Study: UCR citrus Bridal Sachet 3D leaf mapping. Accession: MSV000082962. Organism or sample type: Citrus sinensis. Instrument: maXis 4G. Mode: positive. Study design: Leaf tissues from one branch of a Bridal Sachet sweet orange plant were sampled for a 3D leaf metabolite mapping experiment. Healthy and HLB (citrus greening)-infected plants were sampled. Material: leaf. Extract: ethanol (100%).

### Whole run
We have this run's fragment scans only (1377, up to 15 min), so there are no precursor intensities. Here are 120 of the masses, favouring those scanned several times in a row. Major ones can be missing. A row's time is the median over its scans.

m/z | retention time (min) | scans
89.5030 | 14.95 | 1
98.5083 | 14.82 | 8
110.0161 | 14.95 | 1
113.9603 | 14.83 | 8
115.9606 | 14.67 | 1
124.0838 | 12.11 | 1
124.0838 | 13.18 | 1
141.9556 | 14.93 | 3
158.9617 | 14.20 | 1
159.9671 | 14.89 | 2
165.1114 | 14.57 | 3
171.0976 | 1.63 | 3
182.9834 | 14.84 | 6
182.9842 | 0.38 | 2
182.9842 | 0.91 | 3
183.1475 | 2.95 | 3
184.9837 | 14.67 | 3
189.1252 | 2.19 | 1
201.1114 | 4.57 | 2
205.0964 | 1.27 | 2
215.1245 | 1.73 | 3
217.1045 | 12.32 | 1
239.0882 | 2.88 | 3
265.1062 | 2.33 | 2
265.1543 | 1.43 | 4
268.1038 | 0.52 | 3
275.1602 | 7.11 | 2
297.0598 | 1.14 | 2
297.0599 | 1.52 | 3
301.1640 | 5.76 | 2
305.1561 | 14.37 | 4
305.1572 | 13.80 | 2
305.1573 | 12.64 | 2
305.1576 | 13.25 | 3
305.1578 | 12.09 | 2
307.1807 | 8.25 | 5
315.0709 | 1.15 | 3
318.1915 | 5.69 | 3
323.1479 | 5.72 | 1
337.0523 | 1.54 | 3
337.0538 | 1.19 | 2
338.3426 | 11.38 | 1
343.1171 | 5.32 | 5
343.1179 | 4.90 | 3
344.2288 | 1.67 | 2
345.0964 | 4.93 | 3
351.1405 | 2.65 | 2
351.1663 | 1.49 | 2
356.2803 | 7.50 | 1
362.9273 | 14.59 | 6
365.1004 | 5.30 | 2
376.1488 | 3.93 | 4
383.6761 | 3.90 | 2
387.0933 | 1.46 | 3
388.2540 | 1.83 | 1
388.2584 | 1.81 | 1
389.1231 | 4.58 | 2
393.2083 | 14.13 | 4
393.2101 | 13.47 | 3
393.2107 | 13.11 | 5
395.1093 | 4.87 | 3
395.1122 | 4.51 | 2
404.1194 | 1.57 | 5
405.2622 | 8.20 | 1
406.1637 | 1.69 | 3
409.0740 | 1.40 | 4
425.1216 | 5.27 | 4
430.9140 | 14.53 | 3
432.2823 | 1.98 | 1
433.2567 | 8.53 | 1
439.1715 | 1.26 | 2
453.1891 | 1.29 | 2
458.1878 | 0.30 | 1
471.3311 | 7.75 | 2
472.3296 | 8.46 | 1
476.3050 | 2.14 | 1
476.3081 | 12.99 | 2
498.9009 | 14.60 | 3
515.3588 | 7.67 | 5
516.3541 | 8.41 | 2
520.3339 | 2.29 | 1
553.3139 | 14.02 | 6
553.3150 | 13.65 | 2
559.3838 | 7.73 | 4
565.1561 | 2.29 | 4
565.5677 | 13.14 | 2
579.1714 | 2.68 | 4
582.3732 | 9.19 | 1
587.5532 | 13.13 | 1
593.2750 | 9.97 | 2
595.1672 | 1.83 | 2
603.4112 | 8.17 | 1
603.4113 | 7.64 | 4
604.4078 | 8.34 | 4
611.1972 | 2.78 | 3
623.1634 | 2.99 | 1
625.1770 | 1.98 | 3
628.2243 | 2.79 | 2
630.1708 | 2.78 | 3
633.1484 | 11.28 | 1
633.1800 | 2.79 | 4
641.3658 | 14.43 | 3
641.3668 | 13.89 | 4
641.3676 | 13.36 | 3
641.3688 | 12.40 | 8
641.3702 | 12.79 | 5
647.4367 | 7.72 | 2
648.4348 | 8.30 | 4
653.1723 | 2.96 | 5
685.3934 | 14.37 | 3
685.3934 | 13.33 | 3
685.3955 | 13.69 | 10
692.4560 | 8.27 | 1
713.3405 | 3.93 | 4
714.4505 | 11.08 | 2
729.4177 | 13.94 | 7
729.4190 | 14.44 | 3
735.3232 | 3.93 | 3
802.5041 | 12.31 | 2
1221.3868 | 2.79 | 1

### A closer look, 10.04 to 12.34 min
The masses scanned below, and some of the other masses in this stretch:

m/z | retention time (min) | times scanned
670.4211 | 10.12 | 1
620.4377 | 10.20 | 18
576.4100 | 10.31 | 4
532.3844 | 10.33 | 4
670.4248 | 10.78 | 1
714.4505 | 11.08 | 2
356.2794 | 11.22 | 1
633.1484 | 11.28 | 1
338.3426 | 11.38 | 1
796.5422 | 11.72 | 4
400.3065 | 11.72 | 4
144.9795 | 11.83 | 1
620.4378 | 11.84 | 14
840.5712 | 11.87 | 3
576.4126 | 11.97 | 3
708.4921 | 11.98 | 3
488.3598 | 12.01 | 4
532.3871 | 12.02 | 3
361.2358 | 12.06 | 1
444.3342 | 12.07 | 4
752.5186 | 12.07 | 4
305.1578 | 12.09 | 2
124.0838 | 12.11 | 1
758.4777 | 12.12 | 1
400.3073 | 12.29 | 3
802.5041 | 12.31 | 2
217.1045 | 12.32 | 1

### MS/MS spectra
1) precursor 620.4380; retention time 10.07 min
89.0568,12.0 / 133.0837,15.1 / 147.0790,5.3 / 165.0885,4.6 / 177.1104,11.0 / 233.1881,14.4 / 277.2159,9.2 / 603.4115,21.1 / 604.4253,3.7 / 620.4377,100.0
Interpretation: Likely formula C32H58O10 ([M+NH4]+, ion C32H62NO10+). (p = 0.83).
Chance of each structure for C32H58O10 [M+NH4]+:
- CCCCCCCCc1ccc(OCCOCCOCCOCCOCCOCCOCCOCCOCCO)cc1 43%
- CC(C)CCCCCc1ccc(OCCOCCOCCOCCOCCOCCOCCOCCOCCO)cc1 9%
- something else 48%
Annotated peaks:
- m/z 147.0790 C10H11O+
- m/z 177.1104 C8H17O4+
- m/z 277.2159 C18H29O2+
- m/z 603.4115 C32H59O10+ (NH3 lost)
- m/z 620.4377 C32H62NO10+ (precursor)

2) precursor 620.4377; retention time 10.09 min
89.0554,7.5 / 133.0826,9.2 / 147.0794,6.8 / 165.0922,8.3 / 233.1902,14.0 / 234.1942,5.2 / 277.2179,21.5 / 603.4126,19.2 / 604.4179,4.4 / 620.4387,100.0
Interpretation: Tentatively Igepal CA, CC(C)(C)CC(C)(C)c1ccc(OCCOCCOCCOCCOCCOCCOCCOCCOCCO)cc1 (C32H58O10, [M+NH4]+). (p = 0.56).
Chance of each structure for C32H58O10 [M+NH4]+:
- Igepal CA, CC(C)(C)CC(C)(C)c1ccc(OCCOCCOCCOCCOCCOCCOCCOCCOCCO)cc1 56%
- CCCCCCCCc1ccc(OCCOCCOCCOCCOCCOCCOCCOCCOCCO)cc1 13%
- something else 31%
Annotated peaks:
- m/z 147.0794 C10H11O+
- m/z 277.2179 C18H29O2+
- m/z 603.4126 C32H59O10+ (NH3 lost)
- m/z 620.4387 C32H62NO10+ (precursor)

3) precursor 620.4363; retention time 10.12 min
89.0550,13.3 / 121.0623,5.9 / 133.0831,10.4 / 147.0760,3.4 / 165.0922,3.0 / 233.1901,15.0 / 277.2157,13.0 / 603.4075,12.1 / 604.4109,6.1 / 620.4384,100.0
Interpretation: The ion is C32H62NO10+. This scan alone may not settle the call.

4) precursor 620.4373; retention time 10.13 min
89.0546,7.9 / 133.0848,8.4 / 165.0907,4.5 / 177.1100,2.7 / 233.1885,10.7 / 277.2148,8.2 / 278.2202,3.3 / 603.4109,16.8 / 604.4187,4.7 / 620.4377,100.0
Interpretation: Tentatively Igepal CA, CC(C)(C)CC(C)(C)c1ccc(OCCOCCOCCOCCOCCOCCOCCOCCOCCO)cc1 (C32H58O10, [M+NH4]+). (p = 0.57).
Chance of each structure for C32H58O10 [M+NH4]+:
- Igepal CA, CC(C)(C)CC(C)(C)c1ccc(OCCOCCOCCOCCOCCOCCOCCOCCOCCO)cc1 57%
- CCCCCCCCc1ccc(OCCOCCOCCOCCOCCOCCOCCOCCOCCO)cc1 13%
- something else 30%
Annotated peaks:
- m/z 165.0907 C10H13O2+
- m/z 177.1100 C8H17O4+
- m/z 277.2148 C18H29O2+
- m/z 603.4109 C32H59O10+ (NH3 lost)
- m/z 620.4377 C32H62NO10+ (precursor)

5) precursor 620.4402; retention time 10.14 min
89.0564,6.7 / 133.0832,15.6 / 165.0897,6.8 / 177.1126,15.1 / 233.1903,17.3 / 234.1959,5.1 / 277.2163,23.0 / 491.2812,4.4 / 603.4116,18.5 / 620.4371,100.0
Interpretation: Tentatively Igepal CA, CC(C)(C)CC(C)(C)c1ccc(OCCOCCOCCOCCOCCOCCOCCOCCOCCO)cc1 (C32H58O10, [M+NH4]+). (p = 0.55).
Chance of each structure for C32H58O10 [M+NH4]+:
- Igepal CA, CC(C)(C)CC(C)(C)c1ccc(OCCOCCOCCOCCOCCOCCOCCOCCOCCO)cc1 55%
- CCCCCCCCc1ccc(OCCOCCOCCOCCOCCOCCOCCOCCOCCO)cc1 13%
- something else 32%
Annotated peaks:
- m/z 165.0897 C10H13O2+
- m/z 177.1126 C8H17O4+
- m/z 277.2163 C18H29O2+
- m/z 491.2812 C24H43O10+ (C8H19N lost)
- m/z 603.4116 C32H59O10+ (NH3 lost)
- m/z 620.4371 C32H62NO10+ (precursor)

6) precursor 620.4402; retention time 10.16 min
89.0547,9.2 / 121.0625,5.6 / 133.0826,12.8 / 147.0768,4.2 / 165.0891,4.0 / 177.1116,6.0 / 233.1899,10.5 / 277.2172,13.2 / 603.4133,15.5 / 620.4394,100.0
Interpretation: [M+NH4]+ of C32H58O10; a weak lead is CCCCCCCCc1ccc(OCCOCCOCCOCCOCCOCCOCCOCCOCCO)cc1 or something close to it. This scan alone may not settle the call. (p = 0.50).
Chance of each structure for C32H58O10 [M+NH4]+:
- CCCCCCCCc1ccc(OCCOCCOCCOCCOCCOCCOCCOCCOCCO)cc1 27%
- Igepal CA, CC(C)(C)CC(C)(C)c1ccc(OCCOCCOCCOCCOCCOCCOCCOCCOCCO)cc1 21%
- something else 52%
Annotated peaks:
- m/z 165.0891 C10H13O2+
- m/z 177.1116 C8H17O4+
- m/z 277.2172 C18H29O2+
- m/z 603.4133 C32H59O10+ (NH3 lost)
- m/z 620.4394 C32H62NO10+ (precursor)

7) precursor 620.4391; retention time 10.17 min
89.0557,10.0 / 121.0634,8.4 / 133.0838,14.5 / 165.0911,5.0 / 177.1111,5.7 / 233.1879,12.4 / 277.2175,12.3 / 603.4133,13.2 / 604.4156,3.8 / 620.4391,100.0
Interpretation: Tentatively Igepal CA, CC(C)(C)CC(C)(C)c1ccc(OCCOCCOCCOCCOCCOCCOCCOCCOCCO)cc1 (C32H58O10, [M+NH4]+). (p = 0.55).
Chance of each structure for C32H58O10 [M+NH4]+:
- Igepal CA, CC(C)(C)CC(C)(C)c1ccc(OCCOCCOCCOCCOCCOCCOCCOCCOCCO)cc1 55%
- CCCCCCCCc1ccc(OCCOCCOCCOCCOCCOCCOCCOCCOCCO)cc1 13%
- something else 32%
Annotated peaks:
- m/z 121.0634 C8H9O+
- m/z 165.0911 C10H13O2+
- m/z 177.1111 C8H17O4+
- m/z 277.2175 C18H29O2+
- m/z 603.4133 C32H59O10+ (NH3 lost)
- m/z 620.4391 C32H62NO10+ (precursor)

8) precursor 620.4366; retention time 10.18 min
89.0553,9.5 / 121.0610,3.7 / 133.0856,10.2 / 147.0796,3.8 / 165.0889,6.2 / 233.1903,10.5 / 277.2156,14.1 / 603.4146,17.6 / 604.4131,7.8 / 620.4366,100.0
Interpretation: The ion is C32H62NO10+. (p = 0.99). Class: Benzene and substituted derivatives.
Annotated peaks:
- m/z 147.0796 C10H11O+
- m/z 165.0889 C10H13O2+
- m/z 277.2156 C18H29O2+
- m/z 620.4366 C32H62NO10+ (precursor)

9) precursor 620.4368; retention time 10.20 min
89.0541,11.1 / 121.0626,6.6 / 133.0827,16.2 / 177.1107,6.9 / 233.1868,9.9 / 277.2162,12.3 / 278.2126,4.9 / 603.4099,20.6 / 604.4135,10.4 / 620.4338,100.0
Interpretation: Best ion formula, uncertain: C32H62NO10+. (p = 0.58).
Annotated peaks:
- m/z 177.1107 C8H17O4+
- m/z 277.2162 C18H29O2+
- m/z 278.2126 C17H28NO2+
- m/z 603.4099 C32H59O10+ (NH3 lost)
- m/z 620.4338 C32H62NO10+ (precursor)

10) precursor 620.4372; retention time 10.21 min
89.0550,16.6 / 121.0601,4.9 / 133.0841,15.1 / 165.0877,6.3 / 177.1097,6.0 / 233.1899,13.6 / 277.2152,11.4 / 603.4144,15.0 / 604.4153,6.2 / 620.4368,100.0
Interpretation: The ion is C32H62NO10+. (p = 0.99).
Annotated peaks:
- m/z 277.2152 C18H29O2+
- m/z 620.4368 C32H62NO10+ (precursor)

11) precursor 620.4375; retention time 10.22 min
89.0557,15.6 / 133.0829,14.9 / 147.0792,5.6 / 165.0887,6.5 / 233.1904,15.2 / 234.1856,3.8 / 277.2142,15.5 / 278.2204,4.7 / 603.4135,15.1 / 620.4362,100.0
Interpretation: The ion is C32H62NO10+. (p = 0.99).
Annotated peaks:
- m/z 147.0792 C10H11O+
- m/z 234.1856 C15H24NO+
- m/z 277.2142 C18H29O2+
- m/z 603.4135 C32H59O10+ (NH3 lost)
- m/z 620.4362 C32H62NO10+ (precursor)

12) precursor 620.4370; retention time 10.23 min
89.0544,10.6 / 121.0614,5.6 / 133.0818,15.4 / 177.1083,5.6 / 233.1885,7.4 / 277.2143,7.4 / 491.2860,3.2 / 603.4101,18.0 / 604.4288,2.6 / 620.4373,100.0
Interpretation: Best ion formula, uncertain: C32H62NO10+.

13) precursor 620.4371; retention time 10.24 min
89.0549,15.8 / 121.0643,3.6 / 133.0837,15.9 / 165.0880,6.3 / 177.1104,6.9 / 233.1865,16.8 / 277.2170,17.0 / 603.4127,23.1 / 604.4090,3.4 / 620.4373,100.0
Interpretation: Tentatively Igepal CA, CC(C)(C)CC(C)(C)c1ccc(OCCOCCOCCOCCOCCOCCOCCOCCOCCO)cc1 (C32H58O10, [M+NH4]+). (p = 0.57).
Chance of each structure for C32H58O10 [M+NH4]+:
- Igepal CA, CC(C)(C)CC(C)(C)c1ccc(OCCOCCOCCOCCOCCOCCOCCOCCOCCO)cc1 57%
- CCCCCCCCc1ccc(OCCOCCOCCOCCOCCOCCOCCOCCOCCO)cc1 13%
- something else 30%
Annotated peaks:
- m/z 121.0643 C8H9O+
- m/z 177.1104 C8H17O4+
- m/z 277.2170 C18H29O2+
- m/z 603.4127 C32H59O10+ (NH3 lost)
- m/z 604.4090 C31H58NO10+ (CH4 lost)
- m/z 620.4373 C32H62NO10+ (precursor)

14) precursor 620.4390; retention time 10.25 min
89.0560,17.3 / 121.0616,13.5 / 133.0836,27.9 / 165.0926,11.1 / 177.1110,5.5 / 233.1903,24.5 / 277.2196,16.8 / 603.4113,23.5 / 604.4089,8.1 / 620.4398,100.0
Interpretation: Best ion formula, uncertain: C32H62NO10+. This scan alone may not settle the call.

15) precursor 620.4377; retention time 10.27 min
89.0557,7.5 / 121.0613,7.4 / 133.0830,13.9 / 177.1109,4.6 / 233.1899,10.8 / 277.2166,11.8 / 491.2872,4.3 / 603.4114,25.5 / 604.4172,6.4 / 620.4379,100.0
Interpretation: Tentatively Igepal CA, CC(C)(C)CC(C)(C)c1ccc(OCCOCCOCCOCCOCCOCCOCCOCCOCCO)cc1 (C32H58O10, [M+NH4]+). (p = 0.58). Class: Benzene and substituted derivatives.
Chance of each structure for C32H58O10 [M+NH4]+:
- Igepal CA, CC(C)(C)CC(C)(C)c1ccc(OCCOCCOCCOCCOCCOCCOCCOCCOCCO)cc1 58%
- CCCCCCCCc1ccc(OCCOCCOCCOCCOCCOCCOCCOCCOCCO)cc1 13%
- something else 29%
Annotated peaks:
- m/z 177.1109 C8H17O4+
- m/z 277.2166 C18H29O2+
- m/z 491.2872 C24H43O10+ (C8H19N lost)
- m/z 603.4114 C32H59O10+ (NH3 lost)
- m/z 620.4379 C32H62NO10+ (precursor)

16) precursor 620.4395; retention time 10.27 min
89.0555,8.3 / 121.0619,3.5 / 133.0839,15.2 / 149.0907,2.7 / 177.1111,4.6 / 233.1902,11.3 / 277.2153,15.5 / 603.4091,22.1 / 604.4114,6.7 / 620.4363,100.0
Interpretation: Tentatively Igepal CA, CC(C)(C)CC(C)(C)c1ccc(OCCOCCOCCOCCOCCOCCOCCOCCOCCO)cc1 (C32H58O10, [M+NH4]+). (p = 0.58).
Chance of each structure for C32H58O10 [M+NH4]+:
- Igepal CA, CC(C)(C)CC(C)(C)c1ccc(OCCOCCOCCOCCOCCOCCOCCOCCOCCO)cc1 58%
- CCCCCCCCc1ccc(OCCOCCOCCOCCOCCOCCOCCOCCOCCO)cc1 13%
- something else 29%
Annotated peaks:
- m/z 177.1111 C8H17O4+
- m/z 277.2153 C18H29O2+
- m/z 603.4091 C32H59O10+ (NH3 lost)
- m/z 620.4363 C32H62NO10+ (precursor)

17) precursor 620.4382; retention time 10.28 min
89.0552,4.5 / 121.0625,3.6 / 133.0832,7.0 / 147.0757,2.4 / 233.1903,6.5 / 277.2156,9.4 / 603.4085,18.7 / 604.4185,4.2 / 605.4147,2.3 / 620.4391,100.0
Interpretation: Tentatively Igepal CA, CC(C)(C)CC(C)(C)c1ccc(OCCOCCOCCOCCOCCOCCOCCOCCOCCO)cc1 (C32H58O10, [M+NH4]+). (p = 0.59).
Chance of each structure for C32H58O10 [M+NH4]+:
- Igepal CA, CC(C)(C)CC(C)(C)c1ccc(OCCOCCOCCOCCOCCOCCOCCOCCOCCO)cc1 59%
- CCCCCCCCc1ccc(OCCOCCOCCOCCOCCOCCOCCOCCOCCO)cc1 13%
- something else 28%
Annotated peaks:
- m/z 277.2156 C18H29O2+
- m/z 603.4085 C32H59O10+ (NH3 lost)
- m/z 620.4391 C32H62NO10+ (precursor)

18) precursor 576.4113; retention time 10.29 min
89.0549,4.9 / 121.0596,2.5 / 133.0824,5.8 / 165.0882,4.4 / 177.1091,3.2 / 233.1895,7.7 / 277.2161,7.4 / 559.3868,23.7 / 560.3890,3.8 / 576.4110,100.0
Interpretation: [M+NH4]+ of C30H54O9, probably Anapoe-X-114, CC(C)(C)CC(C)(C)c1ccc(OCCOCCOCCOCCOCCOCCOCCOCCO)cc1. (p = 0.73).
Chance of each structure for C30H54O9 [M+NH4]+:
- Anapoe-X-114, CC(C)(C)CC(C)(C)c1ccc(OCCOCCOCCOCCOCCOCCOCCOCCO)cc1 73%
- CCCCCCCCc1ccc(OCCOCCOCCOCCOCCOCCOCCOCCO)cc1 4%
- something else 23%
Annotated peaks:
- m/z 277.2161 C18H29O2+
- m/z 559.3868 C30H55O9+ (NH3 lost)
- m/z 576.4110 C30H58NO9+ (precursor)

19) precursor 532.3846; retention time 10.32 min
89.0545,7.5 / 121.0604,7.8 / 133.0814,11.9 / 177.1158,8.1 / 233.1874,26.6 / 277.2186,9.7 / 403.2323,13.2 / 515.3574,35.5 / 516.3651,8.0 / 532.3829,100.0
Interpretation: The ion is C28H54NO8+. (p = 1.00).
Annotated peaks:
- m/z 403.2323 C20H35O8+ (C8H19N lost)
- m/z 515.3574 C28H51O8+ (NH3 lost)

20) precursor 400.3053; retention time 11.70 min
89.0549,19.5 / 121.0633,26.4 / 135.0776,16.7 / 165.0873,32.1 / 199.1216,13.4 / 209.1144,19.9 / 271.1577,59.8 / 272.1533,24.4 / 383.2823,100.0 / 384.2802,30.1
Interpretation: The ion is C22H42NO5+. This scan alone may not settle the call. Much of the strong signal is not assigned to this ion.

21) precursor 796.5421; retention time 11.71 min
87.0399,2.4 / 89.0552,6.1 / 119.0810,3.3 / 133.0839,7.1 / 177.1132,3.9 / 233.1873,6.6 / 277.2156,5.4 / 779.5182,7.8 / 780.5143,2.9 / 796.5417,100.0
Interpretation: Best ion formula, uncertain: C40H78NO14+. (p = 0.59).
Chance of each structure for C40H74O14 [M+NH4]+:
- Triton X-100.13, CC(C)(C)CC(C)(C)c1ccc(OCCOCCOCCOCCOCCOCCOCCOCCOCCOCCOCCOCCOCCO)cc1 14%
- CCCCCCCCc1ccc(OCCOCCOCCOCCOCCOCCOCCOCCOCCOCCOCCOCCOCCO)cc1 9%
- something else 77%
Annotated peaks:
- m/z 177.1132 C8H17O4+
- m/z 277.2156 C18H29O2+
- m/z 779.5182 C40H75O14+ (NH3 lost)
- m/z 780.5143 C39H74NO14+ (CH4 lost)
- m/z 796.5417 C40H78NO14+ (precursor)

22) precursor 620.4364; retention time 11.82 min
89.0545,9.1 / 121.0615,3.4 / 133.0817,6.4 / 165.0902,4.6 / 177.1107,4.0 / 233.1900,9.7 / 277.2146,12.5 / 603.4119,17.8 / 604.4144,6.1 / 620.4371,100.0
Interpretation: Likely formula C32H58O10 ([M+NH4]+, ion C32H62NO10+). (p = 0.95).
Chance of each structure for C32H58O10 [M+NH4]+:
- Igepal CA, CC(C)(C)CC(C)(C)c1ccc(OCCOCCOCCOCCOCCOCCOCCOCCOCCO)cc1 17%
- CCCCCCCCc1ccc(OCCOCCOCCOCCOCCOCCOCCOCCOCCO)cc1 16%
- something else 67%
Annotated peaks:
- m/z 165.0902 C10H13O2+
- m/z 177.1107 C8H17O4+
- m/z 277.2146 C18H29O2+
- m/z 603.4119 C32H59O10+ (NH3 lost)
- m/z 620.4371 C32H62NO10+ (precursor)

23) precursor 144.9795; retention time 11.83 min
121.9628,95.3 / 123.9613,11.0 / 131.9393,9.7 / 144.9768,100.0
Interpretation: Likely inorganic or metal-containing ion. This scan alone may not settle the call. (p = 0.77)

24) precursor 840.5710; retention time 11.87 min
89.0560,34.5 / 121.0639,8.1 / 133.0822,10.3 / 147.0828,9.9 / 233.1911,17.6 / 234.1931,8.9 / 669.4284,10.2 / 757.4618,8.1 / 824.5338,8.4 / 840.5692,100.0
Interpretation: Best ion formula, uncertain: C42H82NO15+. The call may need more than this one scan.

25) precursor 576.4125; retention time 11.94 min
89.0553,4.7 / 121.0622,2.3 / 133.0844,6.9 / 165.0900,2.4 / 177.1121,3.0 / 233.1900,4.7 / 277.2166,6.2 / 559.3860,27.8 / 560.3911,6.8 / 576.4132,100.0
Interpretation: [M+NH4]+ of C30H54O9, probably Anapoe-X-114, CC(C)(C)CC(C)(C)c1ccc(OCCOCCOCCOCCOCCOCCOCCOCCO)cc1. (p = 0.75).
Chance of each structure for C30H54O9 [M+NH4]+:
- Anapoe-X-114, CC(C)(C)CC(C)(C)c1ccc(OCCOCCOCCOCCOCCOCCOCCOCCO)cc1 75%
- CCCCCCCCc1ccc(OCCOCCOCCOCCOCCOCCOCCOCCO)cc1 4%
- something else 21%
Annotated peaks:
- m/z 165.0900 C10H13O2+
- m/z 177.1121 C8H17O4+
- m/z 277.2166 C18H29O2+
- m/z 559.3860 C30H55O9+ (NH3 lost)
- m/z 576.4132 C30H58NO9+ (precursor)

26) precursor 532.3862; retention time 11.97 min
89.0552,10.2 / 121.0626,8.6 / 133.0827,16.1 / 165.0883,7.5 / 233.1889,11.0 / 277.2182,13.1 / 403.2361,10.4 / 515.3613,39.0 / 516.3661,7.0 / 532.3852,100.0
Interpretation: The ion is C28H54NO8+. This scan alone may not settle the call.

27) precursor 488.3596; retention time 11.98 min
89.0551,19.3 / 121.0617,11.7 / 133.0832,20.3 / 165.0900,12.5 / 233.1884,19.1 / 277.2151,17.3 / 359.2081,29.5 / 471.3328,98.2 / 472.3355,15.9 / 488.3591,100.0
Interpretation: [M+NH4]+ of C26H46O7, probably CC(C)(C)CC(C)(C)c1ccc(OCCOCCOCCOCCOCCOCCO)cc1. (p = 0.75).
Chance of each structure for C26H46O7 [M+NH4]+:
- CC(C)(C)CC(C)(C)c1ccc(OCCOCCOCCOCCOCCOCCO)cc1 75%
- something else 25%
Annotated peaks:
- m/z 165.0900 C10H13O2+
- m/z 359.2081 C18H31O7+ (C8H19N lost)
- m/z 471.3328 C26H47O7+ (NH3 lost)
- m/z 488.3591 C26H50NO7+ (precursor)

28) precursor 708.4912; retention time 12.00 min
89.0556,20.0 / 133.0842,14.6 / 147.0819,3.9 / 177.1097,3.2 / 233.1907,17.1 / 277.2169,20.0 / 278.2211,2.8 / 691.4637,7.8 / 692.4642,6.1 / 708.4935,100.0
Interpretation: Likely formula C36H66O12 ([M+NH4]+, ion C36H70NO12+). (p = 0.94).
Chance of each structure for C36H66O12 [M+NH4]+:
- Octoxynol-11, CC(C)(C)CC(C)(C)c1ccc(OCCOCCOCCOCCOCCOCCOCCOCCOCCOCCOCCO)cc1 56%
- CCCCCCCCc1ccc(OCCOCCOCCOCCOCCOCCOCCOCCOCCOCCOCCO)cc1 8%
- something else 36%
Annotated peaks:
- m/z 177.1097 C8H17O4+
- m/z 277.2169 C18H29O2+
- m/z 691.4637 C36H67O12+ (NH3 lost)
- m/z 708.4935 C36H70NO12+ (precursor)

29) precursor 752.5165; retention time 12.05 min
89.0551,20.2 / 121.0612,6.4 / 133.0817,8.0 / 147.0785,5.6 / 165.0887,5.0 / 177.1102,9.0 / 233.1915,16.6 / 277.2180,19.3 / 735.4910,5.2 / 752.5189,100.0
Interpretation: The ion is C38H74NO13+. This scan alone may not settle the call.

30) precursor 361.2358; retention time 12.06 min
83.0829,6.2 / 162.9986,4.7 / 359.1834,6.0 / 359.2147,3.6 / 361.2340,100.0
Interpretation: The ion is C20H34NaO4+. Another ion of the same compound would help confirm this.

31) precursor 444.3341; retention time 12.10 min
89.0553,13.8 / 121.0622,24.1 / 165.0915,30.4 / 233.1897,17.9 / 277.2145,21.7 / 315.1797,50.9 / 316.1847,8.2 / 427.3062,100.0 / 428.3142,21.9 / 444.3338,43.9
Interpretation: [M+NH4]+ of C24H42O6, probably CC(C)(C)CC(C)(C)c1ccc(OCCOCCOCCOCCOCCO)cc1. (p = 0.73).
Chance of each structure for C24H42O6 [M+NH4]+:
- CC(C)(C)CC(C)(C)c1ccc(OCCOCCOCCOCCOCCO)cc1 73%
- CCCCCC(C)(C)c1ccc(OCCOCCOCCOCCOCCO)cc1 5%
- something else 22%
Annotated peaks:
- m/z 165.0915 C10H13O2+
- m/z 315.1797 C16H27O6+ (C8H19N lost)
- m/z 427.3062 C24H43O6+ (NH3 lost)

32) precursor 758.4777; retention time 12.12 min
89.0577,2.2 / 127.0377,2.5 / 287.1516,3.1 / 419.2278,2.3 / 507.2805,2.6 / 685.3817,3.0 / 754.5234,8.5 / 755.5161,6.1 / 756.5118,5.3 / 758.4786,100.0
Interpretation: Best ion formula, uncertain: C32H72NO18+. Another ion of the same compound would help confirm this.

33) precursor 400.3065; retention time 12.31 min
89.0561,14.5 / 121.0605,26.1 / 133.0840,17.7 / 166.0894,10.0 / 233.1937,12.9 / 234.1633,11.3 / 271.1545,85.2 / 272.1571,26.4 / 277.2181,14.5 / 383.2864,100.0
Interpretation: The ion is C22H42NO5+. This scan alone may not settle the call. Much of the strong signal is not assigned to this ion.

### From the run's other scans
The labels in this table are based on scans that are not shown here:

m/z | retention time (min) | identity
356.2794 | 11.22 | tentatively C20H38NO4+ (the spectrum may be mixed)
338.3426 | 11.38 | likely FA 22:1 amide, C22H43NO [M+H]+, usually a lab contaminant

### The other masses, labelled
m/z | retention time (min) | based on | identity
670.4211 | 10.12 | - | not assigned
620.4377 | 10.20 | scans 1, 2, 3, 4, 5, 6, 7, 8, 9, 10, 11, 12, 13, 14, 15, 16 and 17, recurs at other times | tentatively Igepal CA, C32H58O10 [M+NH4]+, usually a lab contaminant (perhaps background, or a peak's tail)
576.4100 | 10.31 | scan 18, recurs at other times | likely Anapoe-X-114, C30H54O9 [M+NH4]+, usually a lab contaminant (perhaps background, or a peak's tail)
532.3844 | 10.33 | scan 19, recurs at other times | C28H54NO8+ (perhaps background, or a peak's tail)
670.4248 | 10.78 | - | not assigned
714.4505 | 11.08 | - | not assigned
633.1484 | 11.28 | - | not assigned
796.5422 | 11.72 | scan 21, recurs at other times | tentatively C40H78NO14+ (perhaps background, or a peak's tail)
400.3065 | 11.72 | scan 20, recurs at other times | probably C22H42NO5+ (the spectrum may be mixed) (perhaps background, or a peak's tail)
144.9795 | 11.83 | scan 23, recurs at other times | probably an inorganic or metal-containing ion (perhaps background, or a peak's tail)
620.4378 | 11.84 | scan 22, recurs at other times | probably C32H58O10 [M+NH4]+ (perhaps background, or a peak's tail)
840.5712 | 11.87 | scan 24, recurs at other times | tentatively C42H82NO15+ (perhaps background, or a peak's tail)
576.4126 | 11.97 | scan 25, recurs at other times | likely Anapoe-X-114, C30H54O9 [M+NH4]+, usually a lab contaminant (perhaps background, or a peak's tail)
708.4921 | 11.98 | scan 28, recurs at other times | probably C36H66O12 [M+NH4]+ (perhaps background, or a peak's tail)
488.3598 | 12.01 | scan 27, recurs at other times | likely CC(C)(C)CC(C)(C)c1ccc(OCCOCCOCCOCCOCCOCCO)cc1, C26H46O7 [M+NH4]+, usually a lab contaminant (perhaps background, or a peak's tail)
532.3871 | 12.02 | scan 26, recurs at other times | probably C28H54NO8+ (perhaps background, or a peak's tail)
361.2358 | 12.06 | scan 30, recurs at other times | probably C20H34NaO4+ (perhaps background, or a peak's tail)
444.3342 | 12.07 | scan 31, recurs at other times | likely CC(C)(C)CC(C)(C)c1ccc(OCCOCCOCCOCCOCCO)cc1, C24H42O6 [M+NH4]+, usually a lab contaminant (perhaps background, or a peak's tail)
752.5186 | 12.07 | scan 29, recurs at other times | probably C38H74NO13+ (perhaps background, or a peak's tail)
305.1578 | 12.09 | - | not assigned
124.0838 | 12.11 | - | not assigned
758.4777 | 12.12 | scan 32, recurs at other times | tentatively C32H72NO18+ (perhaps background, or a peak's tail)
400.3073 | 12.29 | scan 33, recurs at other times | probably C22H42NO5+ (the spectrum may be mixed) (perhaps background, or a peak's tail)
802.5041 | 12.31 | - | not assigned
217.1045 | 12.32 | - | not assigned